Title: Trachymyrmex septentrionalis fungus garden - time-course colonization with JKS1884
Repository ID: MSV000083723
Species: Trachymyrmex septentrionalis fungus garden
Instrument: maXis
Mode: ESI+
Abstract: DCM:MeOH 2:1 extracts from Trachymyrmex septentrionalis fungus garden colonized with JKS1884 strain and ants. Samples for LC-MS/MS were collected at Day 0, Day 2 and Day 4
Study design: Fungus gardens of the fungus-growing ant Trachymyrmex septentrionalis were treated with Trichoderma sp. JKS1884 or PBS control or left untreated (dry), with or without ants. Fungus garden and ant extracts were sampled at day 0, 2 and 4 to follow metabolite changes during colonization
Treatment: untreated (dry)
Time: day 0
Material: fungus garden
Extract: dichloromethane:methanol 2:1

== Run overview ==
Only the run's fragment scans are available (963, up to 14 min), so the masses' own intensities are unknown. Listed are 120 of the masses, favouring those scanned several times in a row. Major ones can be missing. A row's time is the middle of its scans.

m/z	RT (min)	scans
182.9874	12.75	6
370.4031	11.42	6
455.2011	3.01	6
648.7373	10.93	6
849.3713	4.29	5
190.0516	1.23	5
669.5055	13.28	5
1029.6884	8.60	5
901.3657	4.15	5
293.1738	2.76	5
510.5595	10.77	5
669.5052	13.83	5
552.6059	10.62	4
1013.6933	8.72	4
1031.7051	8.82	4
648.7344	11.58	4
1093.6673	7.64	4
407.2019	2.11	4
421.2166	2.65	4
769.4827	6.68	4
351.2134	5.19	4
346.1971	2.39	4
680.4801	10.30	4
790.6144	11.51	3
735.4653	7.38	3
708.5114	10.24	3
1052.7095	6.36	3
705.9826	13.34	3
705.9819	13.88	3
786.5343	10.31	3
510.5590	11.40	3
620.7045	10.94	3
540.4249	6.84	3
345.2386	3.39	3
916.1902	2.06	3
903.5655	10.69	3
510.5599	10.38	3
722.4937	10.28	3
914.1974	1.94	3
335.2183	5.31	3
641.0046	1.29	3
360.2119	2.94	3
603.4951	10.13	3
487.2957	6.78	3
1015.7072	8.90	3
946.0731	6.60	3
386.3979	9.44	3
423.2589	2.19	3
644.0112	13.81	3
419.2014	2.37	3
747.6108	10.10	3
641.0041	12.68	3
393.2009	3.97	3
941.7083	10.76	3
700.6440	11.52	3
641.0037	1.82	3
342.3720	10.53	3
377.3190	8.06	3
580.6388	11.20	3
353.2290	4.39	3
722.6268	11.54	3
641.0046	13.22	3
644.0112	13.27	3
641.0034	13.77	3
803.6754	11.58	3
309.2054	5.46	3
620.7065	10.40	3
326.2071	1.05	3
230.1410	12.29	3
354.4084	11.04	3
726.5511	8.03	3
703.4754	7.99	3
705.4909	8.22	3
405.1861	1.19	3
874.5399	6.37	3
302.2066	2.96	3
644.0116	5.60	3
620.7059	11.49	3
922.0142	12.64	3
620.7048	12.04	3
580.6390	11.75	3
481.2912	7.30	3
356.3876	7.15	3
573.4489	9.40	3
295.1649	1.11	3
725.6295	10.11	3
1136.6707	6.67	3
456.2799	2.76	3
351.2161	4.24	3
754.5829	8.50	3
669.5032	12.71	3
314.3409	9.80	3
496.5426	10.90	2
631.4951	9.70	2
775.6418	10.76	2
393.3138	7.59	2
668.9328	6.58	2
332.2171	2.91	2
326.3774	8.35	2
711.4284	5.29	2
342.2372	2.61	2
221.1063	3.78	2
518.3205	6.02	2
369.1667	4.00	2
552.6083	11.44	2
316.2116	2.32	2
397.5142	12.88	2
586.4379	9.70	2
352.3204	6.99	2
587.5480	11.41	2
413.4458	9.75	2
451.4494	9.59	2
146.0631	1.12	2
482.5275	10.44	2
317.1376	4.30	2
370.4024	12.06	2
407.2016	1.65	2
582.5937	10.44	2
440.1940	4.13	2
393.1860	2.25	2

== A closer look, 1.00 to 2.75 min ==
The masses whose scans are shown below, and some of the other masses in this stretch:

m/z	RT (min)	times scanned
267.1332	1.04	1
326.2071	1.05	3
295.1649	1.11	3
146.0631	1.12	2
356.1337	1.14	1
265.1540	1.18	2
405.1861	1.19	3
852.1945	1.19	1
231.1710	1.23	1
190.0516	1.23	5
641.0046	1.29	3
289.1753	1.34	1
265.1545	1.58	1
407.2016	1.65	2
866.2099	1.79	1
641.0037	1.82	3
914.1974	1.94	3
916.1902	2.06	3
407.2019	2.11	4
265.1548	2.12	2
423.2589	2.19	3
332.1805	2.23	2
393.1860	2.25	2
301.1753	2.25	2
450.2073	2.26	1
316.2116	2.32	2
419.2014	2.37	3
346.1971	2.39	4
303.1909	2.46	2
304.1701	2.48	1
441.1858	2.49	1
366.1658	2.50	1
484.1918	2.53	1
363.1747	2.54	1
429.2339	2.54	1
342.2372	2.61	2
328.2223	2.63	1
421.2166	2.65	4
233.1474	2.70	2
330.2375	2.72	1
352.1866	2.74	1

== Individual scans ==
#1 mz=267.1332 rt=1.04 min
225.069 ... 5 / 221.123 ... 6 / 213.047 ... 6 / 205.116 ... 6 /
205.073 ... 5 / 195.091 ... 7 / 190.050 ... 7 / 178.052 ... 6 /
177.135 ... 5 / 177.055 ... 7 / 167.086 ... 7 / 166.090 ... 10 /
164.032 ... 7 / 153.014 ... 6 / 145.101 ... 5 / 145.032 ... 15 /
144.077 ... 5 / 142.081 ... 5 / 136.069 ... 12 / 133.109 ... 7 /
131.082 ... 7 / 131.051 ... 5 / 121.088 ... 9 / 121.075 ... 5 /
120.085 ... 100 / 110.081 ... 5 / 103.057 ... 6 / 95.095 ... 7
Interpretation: Best ion formula, uncertain: C13H19N2O4+. Some main peaks are unassigned, so the spectrum may be mixed.

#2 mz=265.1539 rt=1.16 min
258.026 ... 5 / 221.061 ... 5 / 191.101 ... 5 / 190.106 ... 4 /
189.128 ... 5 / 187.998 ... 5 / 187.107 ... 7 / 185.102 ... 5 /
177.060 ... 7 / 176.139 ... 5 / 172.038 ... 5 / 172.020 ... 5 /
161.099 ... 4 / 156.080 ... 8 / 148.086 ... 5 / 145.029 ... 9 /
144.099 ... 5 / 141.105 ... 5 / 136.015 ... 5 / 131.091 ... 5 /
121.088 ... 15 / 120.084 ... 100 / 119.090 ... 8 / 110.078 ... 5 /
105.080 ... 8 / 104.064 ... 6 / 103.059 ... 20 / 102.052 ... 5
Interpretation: Composition C14H21N2O3+; not identified further. Some main peaks are unassigned, so the spectrum may be mixed.

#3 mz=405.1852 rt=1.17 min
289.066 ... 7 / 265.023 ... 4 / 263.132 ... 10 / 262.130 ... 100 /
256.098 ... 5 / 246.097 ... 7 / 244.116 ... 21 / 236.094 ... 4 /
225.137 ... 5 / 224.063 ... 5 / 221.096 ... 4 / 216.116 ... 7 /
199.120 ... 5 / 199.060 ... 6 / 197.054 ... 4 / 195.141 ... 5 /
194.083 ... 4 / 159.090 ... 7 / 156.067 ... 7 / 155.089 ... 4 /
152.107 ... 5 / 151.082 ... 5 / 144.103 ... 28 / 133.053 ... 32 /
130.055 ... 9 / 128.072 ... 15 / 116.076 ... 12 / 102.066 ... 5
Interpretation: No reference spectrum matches. No confident formula. Low-mass fragments fit 156.067 C7H10NO3+, 144.103 C7H14NO2+, 128.072 C6H10NO2+.

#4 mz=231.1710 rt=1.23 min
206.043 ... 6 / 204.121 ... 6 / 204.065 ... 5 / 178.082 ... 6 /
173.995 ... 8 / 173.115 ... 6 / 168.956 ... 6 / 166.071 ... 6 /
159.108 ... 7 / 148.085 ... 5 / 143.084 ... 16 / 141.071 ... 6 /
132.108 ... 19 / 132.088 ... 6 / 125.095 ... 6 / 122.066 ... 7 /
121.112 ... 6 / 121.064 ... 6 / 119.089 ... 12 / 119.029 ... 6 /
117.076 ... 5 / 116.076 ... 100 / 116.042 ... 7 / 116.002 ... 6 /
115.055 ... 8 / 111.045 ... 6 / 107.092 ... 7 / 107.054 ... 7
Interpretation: Best ion formula, uncertain: C11H23N2O3+. A better scan would help confirm this. Some main peaks are unassigned, so the spectrum may be mixed.

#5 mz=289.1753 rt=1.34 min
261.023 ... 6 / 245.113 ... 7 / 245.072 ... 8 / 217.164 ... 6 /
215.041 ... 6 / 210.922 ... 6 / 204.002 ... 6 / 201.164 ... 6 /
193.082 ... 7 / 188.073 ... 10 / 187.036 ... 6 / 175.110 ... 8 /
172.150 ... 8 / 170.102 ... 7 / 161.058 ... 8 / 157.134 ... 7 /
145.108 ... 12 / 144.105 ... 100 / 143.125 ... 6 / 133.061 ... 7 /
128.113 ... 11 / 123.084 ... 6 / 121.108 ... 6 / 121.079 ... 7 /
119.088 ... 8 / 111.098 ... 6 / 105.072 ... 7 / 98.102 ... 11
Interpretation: Best ion formula, uncertain: C13H25N2O5+. A better scan would help confirm this. Some main peaks are unassigned, so the spectrum may be mixed.

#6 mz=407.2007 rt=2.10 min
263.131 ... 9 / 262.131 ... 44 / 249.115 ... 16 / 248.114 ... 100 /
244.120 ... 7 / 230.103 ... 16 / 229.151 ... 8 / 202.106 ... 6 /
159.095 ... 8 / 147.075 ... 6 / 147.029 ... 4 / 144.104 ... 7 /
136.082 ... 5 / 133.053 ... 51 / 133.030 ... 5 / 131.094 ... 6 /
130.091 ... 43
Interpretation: Best ion formula, uncertain: C17H31N2O9+.
Fragment ions:
263.131: C15H19O4+
262.131: C11H20NO6+
248.114: C10H18NO6+
244.120: C11H18NO5+
230.103: C10H16NO5+
147.029: C5H7O5+
133.053: C8H7NO+•
133.030: C8H5O2+

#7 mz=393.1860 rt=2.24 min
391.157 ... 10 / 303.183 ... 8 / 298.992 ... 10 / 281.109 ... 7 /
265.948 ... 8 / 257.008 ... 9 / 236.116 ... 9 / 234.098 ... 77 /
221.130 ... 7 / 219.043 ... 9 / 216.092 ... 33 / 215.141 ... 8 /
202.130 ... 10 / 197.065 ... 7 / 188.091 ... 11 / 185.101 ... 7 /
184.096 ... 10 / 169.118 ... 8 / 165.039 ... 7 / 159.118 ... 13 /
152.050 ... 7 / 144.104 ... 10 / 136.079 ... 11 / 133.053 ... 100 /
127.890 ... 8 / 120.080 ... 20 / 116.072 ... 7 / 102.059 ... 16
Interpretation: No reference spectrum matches. No confident formula. Low-mass fragments fit 159.118 C12H15+, 116.072 C5H10NO2+.

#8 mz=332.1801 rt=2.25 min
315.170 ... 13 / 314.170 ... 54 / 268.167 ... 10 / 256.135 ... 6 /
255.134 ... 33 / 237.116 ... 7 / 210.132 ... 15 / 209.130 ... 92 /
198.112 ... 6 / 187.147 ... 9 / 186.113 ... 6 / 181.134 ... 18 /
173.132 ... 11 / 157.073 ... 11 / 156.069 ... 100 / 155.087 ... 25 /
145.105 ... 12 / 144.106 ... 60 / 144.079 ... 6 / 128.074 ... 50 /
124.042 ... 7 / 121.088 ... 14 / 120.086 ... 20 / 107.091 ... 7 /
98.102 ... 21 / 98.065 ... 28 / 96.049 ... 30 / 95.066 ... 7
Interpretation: C14H26N3O6+; most likely C14H25N3O6 as [M+H]+. No structure assigned.

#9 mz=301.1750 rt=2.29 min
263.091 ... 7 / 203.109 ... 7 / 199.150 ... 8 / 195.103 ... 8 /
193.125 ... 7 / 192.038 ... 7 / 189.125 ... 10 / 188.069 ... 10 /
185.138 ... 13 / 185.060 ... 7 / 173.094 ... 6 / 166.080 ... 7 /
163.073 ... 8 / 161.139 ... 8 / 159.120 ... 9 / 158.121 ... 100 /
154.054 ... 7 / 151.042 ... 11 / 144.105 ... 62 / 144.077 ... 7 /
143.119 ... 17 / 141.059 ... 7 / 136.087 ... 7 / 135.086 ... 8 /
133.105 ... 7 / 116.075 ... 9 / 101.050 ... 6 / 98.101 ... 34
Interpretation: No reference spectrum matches. No confident formula. Low-mass fragments fit 161.139 C6H17N4O+, 136.087 C7H10N3+.

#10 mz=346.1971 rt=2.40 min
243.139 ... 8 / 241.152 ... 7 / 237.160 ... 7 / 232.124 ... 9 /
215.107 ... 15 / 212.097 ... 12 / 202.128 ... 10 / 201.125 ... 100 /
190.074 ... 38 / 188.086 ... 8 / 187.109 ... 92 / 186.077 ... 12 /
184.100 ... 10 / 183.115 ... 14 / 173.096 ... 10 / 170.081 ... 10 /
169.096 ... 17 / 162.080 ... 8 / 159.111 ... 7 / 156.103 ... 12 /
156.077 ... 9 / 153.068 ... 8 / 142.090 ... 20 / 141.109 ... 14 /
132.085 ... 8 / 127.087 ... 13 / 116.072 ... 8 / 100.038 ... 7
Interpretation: C15H28N3O6+; most likely C15H27N3O6 as [M+H]+. No structure assigned. A better scan would help confirm this.
Fragment ions:
237.160: C13H21N2O2+
212.097: C13H12N2O+•
201.125: C9H17N2O3+
190.074: C10H10N2O2+•
187.109: C8H15N2O3+
186.077: C8H12NO4+
173.096: C12H13O+
170.081: C8H12NO3+
156.103: C8H14NO2+
156.077: C6H10N3O2+
127.087: C6H11N2O+

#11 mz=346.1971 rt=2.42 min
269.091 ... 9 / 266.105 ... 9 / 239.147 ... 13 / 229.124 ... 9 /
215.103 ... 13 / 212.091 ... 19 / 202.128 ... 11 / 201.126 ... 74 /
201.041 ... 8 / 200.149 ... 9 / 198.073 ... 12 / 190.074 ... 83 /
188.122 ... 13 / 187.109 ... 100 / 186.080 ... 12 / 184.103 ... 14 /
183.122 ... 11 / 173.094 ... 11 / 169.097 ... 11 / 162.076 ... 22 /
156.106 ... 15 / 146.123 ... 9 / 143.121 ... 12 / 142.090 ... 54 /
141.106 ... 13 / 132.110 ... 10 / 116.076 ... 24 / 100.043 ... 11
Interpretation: C15H28N3O6+; most likely C15H27N3O6 as [M+H]+. No structure assigned. A better scan would help confirm this.
Fragment ions:
215.103: C9H15N2O4+
201.126: C12H15N3+•
201.041: C8H9O6+
198.073: C4H12N3O6+
190.074: C10H10N2O2+•
187.109: C8H15N2O3+
186.080: C11H10N2O+•
173.094: C7H13N2O3+

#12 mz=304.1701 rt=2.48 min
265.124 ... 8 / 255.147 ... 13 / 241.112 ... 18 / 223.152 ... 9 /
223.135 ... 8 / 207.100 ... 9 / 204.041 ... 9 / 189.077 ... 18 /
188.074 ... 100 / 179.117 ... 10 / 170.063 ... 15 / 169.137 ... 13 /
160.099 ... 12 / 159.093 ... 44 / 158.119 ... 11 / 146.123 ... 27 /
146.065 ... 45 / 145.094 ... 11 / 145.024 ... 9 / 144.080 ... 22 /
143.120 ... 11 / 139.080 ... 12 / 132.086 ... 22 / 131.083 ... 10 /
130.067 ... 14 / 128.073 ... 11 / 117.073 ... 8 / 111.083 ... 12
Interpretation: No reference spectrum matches. No confident formula. Low-mass fragments fit 158.119 C8H16NO2+.

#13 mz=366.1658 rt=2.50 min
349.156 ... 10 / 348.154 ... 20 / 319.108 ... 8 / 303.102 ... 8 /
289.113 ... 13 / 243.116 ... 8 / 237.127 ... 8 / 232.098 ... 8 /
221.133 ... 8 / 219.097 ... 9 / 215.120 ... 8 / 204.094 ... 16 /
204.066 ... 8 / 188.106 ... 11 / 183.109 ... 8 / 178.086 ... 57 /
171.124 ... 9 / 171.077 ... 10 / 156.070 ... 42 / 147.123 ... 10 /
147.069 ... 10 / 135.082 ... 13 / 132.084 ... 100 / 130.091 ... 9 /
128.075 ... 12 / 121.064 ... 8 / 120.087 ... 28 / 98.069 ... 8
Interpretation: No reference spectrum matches. No confident formula. Low-mass fragments fit 135.082 C9H11O+.

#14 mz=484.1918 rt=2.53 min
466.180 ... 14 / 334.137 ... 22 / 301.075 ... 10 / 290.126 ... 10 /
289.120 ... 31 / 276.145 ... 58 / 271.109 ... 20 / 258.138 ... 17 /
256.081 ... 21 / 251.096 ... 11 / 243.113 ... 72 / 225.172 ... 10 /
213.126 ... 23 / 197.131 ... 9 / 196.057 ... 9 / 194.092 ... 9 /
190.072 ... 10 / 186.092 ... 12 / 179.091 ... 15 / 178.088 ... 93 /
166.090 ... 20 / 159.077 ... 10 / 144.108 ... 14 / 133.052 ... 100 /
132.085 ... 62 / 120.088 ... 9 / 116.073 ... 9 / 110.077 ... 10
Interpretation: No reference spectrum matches. Tentative formulas, best first: C22H34N3O5S2+, score 0.12.

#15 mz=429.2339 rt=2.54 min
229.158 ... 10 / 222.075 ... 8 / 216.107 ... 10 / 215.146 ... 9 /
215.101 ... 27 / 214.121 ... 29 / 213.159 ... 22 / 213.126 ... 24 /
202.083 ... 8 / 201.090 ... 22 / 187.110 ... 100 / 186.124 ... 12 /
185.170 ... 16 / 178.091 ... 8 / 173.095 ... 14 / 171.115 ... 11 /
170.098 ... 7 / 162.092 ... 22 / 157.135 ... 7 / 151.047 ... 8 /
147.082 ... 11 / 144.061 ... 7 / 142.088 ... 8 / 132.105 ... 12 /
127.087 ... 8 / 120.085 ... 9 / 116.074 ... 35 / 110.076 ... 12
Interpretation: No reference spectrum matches. No confident formula. Low-mass fragments fit 170.098 C12H12N+, 142.088 C7H12NO2+.

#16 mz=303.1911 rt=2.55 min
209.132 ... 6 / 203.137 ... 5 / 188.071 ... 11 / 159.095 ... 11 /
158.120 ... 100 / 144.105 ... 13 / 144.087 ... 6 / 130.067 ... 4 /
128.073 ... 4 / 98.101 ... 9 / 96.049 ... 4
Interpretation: Best ion formula, uncertain: C14H27N2O5+. A better scan would help confirm this. Some main peaks are unassigned, so the spectrum may be mixed.

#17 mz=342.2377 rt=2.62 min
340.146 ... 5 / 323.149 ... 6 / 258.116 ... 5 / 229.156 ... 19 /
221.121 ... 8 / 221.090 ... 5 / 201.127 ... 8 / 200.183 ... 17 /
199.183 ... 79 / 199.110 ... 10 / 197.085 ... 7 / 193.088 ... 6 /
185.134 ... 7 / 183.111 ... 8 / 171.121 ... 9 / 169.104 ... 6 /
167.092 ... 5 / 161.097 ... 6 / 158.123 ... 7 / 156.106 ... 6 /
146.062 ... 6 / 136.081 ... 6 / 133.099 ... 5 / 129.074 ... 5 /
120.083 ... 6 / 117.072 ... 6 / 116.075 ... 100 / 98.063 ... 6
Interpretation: C17H32N3O4+; most likely C17H31N3O4 as [M+H]+. No structure assigned.

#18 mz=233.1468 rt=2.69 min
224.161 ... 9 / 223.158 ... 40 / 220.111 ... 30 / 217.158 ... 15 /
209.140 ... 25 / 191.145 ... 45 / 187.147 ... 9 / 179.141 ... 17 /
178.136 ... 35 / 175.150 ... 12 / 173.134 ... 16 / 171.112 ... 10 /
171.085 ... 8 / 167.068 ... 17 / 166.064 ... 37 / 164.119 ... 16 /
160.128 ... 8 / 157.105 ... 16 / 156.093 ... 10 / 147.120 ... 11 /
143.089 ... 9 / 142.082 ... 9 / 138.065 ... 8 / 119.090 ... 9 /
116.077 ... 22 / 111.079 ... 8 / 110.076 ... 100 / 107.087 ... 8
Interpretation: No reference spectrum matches. No confident formula.

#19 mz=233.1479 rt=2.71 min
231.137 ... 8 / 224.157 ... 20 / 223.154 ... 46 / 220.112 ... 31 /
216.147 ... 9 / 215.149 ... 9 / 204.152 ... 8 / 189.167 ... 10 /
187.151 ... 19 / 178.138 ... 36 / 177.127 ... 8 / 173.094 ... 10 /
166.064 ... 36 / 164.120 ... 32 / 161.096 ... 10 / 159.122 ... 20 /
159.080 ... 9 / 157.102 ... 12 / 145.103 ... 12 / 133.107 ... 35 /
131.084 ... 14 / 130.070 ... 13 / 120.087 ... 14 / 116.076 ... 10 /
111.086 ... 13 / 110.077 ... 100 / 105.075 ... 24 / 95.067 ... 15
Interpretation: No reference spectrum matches. No confident formula.

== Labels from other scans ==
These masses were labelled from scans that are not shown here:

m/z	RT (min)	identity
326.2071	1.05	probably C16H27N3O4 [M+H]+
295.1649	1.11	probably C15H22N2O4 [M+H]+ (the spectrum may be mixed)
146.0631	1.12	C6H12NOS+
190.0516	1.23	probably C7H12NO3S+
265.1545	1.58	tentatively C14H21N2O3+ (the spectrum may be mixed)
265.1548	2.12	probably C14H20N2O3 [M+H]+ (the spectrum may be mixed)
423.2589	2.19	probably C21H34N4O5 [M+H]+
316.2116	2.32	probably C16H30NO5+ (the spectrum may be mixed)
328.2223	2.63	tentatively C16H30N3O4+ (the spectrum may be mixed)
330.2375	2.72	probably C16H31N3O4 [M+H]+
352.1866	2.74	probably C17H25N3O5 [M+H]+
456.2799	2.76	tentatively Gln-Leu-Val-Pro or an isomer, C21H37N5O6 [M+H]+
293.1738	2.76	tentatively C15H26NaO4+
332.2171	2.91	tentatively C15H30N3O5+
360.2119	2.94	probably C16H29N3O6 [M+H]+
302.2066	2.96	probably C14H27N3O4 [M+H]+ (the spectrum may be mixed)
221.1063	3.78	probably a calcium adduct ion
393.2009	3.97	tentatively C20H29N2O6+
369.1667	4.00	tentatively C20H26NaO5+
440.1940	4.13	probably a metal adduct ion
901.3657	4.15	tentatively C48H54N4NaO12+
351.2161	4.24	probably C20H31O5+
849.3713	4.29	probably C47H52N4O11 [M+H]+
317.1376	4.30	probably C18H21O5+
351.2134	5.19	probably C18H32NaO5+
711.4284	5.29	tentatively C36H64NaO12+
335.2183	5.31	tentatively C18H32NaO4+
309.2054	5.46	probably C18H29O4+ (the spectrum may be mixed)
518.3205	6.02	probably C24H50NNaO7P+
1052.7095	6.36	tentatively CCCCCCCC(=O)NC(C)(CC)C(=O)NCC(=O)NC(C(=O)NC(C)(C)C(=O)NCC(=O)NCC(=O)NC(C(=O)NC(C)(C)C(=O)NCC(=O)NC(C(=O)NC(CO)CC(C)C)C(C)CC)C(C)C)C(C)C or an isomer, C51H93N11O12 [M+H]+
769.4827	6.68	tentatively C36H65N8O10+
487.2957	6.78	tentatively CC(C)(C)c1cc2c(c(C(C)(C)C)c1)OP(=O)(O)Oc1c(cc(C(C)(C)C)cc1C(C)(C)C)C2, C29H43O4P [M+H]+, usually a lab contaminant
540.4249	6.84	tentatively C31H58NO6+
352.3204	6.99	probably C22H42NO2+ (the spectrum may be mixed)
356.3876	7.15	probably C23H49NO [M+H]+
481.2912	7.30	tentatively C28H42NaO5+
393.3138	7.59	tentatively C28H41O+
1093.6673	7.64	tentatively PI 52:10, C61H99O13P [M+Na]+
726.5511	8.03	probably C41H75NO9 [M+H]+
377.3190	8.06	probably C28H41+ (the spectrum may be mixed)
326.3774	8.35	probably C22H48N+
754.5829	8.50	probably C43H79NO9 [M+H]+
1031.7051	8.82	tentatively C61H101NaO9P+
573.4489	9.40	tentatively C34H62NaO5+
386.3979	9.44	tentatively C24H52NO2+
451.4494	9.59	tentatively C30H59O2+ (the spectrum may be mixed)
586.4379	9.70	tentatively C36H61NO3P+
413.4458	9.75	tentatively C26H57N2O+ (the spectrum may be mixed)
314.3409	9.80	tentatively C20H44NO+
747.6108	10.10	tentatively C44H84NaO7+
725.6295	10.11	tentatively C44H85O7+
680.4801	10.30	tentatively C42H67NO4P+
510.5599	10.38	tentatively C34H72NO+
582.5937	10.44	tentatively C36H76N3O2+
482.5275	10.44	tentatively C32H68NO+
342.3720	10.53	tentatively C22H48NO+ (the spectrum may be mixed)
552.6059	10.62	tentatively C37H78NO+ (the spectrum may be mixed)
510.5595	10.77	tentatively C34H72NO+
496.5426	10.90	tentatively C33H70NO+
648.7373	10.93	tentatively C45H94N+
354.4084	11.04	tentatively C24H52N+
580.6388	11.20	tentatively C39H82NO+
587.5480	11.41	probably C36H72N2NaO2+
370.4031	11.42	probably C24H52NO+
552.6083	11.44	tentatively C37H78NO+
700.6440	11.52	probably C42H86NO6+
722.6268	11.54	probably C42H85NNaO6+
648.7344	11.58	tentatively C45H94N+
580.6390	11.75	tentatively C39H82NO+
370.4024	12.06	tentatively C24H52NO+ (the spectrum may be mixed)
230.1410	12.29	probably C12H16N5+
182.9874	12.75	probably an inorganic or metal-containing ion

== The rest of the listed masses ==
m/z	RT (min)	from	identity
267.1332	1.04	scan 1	tentatively C13H19N2O4+ (the spectrum may be mixed)
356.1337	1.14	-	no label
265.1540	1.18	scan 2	probably C14H21N2O3+ (the spectrum may be mixed)
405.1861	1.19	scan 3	no label
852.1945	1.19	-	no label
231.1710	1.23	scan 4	tentatively C11H23N2O3+ (the spectrum may be mixed)
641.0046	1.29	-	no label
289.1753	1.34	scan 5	tentatively C13H25N2O5+ (the spectrum may be mixed)
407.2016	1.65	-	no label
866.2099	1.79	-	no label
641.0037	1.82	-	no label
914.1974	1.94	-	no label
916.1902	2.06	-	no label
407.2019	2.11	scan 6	tentatively C17H31N2O9+
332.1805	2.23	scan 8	probably C14H25N3O6 [M+H]+
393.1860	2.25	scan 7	no label
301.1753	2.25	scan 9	no label
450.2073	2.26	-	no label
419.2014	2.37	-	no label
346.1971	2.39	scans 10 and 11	probably C15H27N3O6 [M+H]+
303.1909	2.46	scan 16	tentatively C14H27N2O5+ (the spectrum may be mixed)
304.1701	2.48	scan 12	no label
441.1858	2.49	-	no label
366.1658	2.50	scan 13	no label
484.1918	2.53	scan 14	no label
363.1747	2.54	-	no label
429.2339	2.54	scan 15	no label
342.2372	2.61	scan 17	probably C17H31N3O4 [M+H]+
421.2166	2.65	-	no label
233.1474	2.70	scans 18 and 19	no label
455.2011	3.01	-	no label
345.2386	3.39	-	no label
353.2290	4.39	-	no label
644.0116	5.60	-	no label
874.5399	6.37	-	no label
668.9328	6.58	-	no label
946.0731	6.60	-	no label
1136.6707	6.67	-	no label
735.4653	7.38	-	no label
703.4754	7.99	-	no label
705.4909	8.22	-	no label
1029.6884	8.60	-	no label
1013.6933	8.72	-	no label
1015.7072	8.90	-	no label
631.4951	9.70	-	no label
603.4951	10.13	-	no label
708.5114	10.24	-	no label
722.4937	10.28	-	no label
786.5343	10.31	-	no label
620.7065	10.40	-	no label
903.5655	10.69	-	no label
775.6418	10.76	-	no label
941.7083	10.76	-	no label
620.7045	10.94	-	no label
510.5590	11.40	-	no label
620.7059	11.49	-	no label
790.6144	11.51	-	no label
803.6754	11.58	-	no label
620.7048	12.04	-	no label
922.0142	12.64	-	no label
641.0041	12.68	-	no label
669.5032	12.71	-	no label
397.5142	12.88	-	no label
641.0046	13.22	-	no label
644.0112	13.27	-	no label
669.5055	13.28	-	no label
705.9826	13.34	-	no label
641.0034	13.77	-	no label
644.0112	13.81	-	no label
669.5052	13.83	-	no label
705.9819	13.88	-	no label